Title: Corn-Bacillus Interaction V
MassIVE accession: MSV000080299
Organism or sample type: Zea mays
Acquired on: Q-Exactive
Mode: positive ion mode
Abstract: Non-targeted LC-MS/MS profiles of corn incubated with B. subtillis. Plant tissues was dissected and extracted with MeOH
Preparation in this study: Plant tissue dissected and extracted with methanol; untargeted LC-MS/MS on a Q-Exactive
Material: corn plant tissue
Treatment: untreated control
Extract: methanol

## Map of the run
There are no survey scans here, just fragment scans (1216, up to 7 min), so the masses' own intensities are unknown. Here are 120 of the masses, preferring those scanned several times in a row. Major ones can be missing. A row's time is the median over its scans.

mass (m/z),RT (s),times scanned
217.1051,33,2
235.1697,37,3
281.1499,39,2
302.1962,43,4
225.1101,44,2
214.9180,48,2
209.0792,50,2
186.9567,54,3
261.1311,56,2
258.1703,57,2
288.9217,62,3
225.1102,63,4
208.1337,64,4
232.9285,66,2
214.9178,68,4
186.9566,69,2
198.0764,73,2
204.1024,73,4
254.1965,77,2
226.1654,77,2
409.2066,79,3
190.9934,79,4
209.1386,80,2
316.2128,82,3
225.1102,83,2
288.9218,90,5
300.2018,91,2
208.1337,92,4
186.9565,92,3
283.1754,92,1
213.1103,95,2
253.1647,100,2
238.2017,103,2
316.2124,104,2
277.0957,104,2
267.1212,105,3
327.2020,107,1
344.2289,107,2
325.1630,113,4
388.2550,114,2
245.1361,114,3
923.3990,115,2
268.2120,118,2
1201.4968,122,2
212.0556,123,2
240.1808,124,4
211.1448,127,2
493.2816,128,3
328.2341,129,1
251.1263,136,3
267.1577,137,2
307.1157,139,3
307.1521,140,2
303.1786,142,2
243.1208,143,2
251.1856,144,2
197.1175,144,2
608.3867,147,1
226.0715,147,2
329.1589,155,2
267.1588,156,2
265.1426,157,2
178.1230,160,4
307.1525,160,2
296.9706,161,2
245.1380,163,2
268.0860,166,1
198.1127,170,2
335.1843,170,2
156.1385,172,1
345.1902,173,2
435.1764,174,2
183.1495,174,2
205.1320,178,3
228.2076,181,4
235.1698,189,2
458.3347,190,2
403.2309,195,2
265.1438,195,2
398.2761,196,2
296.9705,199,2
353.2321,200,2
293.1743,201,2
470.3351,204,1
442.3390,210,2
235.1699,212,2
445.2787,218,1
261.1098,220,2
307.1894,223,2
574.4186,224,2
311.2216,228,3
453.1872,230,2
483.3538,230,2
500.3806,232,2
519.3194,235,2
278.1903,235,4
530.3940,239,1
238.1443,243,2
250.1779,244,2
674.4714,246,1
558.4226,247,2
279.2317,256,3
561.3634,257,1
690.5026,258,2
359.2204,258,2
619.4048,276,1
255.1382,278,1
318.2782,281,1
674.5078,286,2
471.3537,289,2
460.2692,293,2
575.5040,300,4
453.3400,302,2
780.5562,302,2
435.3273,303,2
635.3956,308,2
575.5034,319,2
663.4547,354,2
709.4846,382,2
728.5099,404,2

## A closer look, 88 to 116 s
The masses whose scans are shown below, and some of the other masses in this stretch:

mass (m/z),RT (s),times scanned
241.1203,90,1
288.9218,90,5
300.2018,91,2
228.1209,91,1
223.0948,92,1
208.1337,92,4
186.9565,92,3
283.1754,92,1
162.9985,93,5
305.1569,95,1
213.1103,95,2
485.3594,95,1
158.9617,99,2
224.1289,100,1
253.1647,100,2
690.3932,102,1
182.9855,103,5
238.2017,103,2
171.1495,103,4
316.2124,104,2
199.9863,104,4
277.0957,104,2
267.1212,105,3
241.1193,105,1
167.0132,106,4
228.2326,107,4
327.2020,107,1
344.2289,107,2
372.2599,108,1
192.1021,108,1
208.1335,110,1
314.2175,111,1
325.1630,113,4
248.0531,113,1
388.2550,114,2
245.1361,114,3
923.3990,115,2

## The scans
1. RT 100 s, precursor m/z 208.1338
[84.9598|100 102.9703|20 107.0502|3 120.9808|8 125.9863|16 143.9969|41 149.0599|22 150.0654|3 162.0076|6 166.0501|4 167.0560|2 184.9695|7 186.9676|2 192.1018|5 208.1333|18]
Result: Best ion formula, uncertain: C12H18NO2+. Much of the strong signal is not assigned to this ion.

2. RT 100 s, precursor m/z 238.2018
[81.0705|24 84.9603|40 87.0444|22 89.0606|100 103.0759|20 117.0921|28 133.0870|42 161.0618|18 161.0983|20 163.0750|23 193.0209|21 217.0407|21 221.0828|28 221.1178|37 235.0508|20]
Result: Best ion formula, uncertain: C11H28NO4+. This spectrum alone may not be enough to confirm it. Much of the strong signal is not assigned to this ion.

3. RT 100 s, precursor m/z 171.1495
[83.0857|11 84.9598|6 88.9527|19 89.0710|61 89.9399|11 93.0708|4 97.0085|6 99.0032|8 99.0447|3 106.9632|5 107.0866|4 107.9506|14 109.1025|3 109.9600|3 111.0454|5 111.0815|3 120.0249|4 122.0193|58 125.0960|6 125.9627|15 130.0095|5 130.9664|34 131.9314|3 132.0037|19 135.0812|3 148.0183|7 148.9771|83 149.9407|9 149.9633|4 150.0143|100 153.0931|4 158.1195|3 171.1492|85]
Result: Best ion formula, uncertain: C9H19N2O+. This spectrum alone may not be enough to confirm it. Much of the strong signal is not assigned to this ion.

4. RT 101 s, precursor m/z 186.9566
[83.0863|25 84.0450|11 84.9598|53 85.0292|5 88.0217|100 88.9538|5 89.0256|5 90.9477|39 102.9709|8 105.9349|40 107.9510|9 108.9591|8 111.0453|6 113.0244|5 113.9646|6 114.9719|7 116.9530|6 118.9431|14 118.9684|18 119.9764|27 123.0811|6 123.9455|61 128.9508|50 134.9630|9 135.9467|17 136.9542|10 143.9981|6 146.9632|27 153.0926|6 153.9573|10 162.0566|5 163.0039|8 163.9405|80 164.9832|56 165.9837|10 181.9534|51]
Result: Reads as inorganic or metal-containing ion.

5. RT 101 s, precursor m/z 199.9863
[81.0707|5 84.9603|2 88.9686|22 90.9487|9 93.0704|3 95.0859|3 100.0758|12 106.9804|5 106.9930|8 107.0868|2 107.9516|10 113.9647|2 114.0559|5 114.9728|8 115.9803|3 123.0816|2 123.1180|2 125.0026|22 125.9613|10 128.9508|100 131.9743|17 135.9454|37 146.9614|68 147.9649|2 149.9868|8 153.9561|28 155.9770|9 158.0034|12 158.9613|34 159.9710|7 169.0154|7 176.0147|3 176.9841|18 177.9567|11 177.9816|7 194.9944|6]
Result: Reads as inorganic or metal-containing ion.

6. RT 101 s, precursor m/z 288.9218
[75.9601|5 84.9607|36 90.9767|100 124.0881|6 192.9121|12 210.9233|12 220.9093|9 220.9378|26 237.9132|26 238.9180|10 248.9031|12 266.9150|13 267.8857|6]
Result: Reads as inorganic or metal-containing ion.

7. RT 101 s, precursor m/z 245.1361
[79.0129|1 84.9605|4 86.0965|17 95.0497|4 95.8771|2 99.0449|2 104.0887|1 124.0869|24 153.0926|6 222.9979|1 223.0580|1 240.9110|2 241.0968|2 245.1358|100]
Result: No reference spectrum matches. Formula candidates: C8H17N6O3+ 0.14. Low-mass fragments fit 124.0869 C6H10N3+, 86.0965 C5H12N+.

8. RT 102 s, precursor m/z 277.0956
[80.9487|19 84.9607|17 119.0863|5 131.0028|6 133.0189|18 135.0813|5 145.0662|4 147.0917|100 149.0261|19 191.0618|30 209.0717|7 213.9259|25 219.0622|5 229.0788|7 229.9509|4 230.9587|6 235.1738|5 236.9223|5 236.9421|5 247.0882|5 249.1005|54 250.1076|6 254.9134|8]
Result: Reads as calcium adduct ion (CaC10H21O6+). A better scan would help confirm this.

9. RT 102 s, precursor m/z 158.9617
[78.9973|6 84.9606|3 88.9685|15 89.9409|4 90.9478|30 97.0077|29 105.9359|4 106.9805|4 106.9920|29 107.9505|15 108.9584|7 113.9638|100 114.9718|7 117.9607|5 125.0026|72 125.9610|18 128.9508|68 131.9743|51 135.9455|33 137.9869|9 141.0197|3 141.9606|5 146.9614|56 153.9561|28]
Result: Reads as salt cluster ion.

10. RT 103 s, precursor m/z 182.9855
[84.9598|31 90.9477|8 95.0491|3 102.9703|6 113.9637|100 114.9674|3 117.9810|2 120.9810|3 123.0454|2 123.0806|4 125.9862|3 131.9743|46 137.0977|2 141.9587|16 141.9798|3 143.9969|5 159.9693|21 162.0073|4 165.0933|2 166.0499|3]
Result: Reads as inorganic or metal-containing ion.

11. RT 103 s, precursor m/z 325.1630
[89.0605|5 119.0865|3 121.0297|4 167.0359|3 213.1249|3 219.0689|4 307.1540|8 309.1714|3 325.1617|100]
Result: Best ion formula, uncertain: C15H26NaO6+. A better scan would help confirm this.

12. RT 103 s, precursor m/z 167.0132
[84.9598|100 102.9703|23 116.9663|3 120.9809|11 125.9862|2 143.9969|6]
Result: Reads as inorganic or metal-containing ion.

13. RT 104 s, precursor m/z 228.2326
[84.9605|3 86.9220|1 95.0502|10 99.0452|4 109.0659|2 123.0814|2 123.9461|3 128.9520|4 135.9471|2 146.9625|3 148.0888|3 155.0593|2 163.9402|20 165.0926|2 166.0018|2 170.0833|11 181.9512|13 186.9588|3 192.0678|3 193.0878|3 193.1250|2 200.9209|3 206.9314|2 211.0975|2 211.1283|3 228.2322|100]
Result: Reads as inorganic or metal-containing ion.

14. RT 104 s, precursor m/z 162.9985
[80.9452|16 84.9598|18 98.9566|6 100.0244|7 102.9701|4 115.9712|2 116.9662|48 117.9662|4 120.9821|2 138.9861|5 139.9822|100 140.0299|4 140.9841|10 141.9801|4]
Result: Reads as inorganic or metal-containing ion.

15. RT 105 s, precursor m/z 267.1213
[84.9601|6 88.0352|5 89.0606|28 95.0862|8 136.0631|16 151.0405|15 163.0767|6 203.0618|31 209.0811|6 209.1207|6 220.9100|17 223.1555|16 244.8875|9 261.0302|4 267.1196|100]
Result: Best ion formula, uncertain: C12H20NaO5+. This ion alone may not settle the call.

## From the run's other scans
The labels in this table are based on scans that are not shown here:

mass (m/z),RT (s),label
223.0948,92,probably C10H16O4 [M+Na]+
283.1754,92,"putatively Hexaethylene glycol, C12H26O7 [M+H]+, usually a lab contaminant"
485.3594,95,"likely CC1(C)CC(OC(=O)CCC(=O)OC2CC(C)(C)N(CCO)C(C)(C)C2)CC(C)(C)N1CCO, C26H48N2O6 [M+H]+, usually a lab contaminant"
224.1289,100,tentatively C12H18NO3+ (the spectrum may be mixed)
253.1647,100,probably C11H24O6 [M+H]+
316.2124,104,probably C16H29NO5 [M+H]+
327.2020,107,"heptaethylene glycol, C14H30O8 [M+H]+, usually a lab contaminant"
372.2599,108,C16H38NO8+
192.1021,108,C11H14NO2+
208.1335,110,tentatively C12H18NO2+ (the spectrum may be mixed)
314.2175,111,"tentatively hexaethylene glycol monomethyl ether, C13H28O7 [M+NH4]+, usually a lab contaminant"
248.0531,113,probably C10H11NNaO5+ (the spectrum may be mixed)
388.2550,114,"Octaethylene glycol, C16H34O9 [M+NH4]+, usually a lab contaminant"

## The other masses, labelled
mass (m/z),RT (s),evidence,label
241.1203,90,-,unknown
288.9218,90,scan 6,probably an inorganic or metal-containing ion
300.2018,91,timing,"probably [M+NH4]+ of the molecule that gives 283.1754 (putatively Hexaethylene glycol), usually a lab contaminant"
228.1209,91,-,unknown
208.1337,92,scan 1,tentatively C12H18NO2+ (the spectrum may be mixed)
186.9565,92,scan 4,probably an inorganic or metal-containing ion
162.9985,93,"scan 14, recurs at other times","probably an inorganic or metal-containing ion (perhaps background, or a peak's tail)"
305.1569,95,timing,"probably [M+Na]+ of the molecule that gives 283.1754 (putatively Hexaethylene glycol), usually a lab contaminant"
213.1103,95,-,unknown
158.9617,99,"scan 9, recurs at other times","probably a salt cluster ion (perhaps background, or a peak's tail)"
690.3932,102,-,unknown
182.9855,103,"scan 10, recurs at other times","probably an inorganic or metal-containing ion (perhaps background, or a peak's tail)"
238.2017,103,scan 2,tentatively C11H28NO4+ (the spectrum may be mixed)
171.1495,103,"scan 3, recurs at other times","tentatively C9H19N2O+ (the spectrum may be mixed) (perhaps background, or a peak's tail)"
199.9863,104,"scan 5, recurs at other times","probably an inorganic or metal-containing ion (perhaps background, or a peak's tail)"
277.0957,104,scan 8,probably a calcium adduct ion
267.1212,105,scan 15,tentatively C12H20NaO5+
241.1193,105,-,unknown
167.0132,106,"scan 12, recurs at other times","probably an inorganic or metal-containing ion (perhaps background, or a peak's tail)"
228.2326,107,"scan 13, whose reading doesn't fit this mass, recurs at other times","unknown (perhaps background, or a peak's tail)"
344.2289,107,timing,"probably [M+NH4]+ of the molecule that gives 327.2020 (heptaethylene glycol), usually a lab contaminant"
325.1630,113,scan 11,tentatively C15H26NaO6+
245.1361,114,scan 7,unknown
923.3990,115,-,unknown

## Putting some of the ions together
- At 92 s, 3 masses probably come from one molecule, putatively Hexaethylene glycol (C12H26O7), usually a lab contaminant: 283.1754 [M+H]+, 305.1569 [M+Na]+ and 300.2018 [M+NH4]+.
- At 107 s, 2 masses probably come from one molecule, heptaethylene glycol (C14H30O8), usually a lab contaminant: 327.2020 [M+H]+ and 344.2289 [M+NH4]+.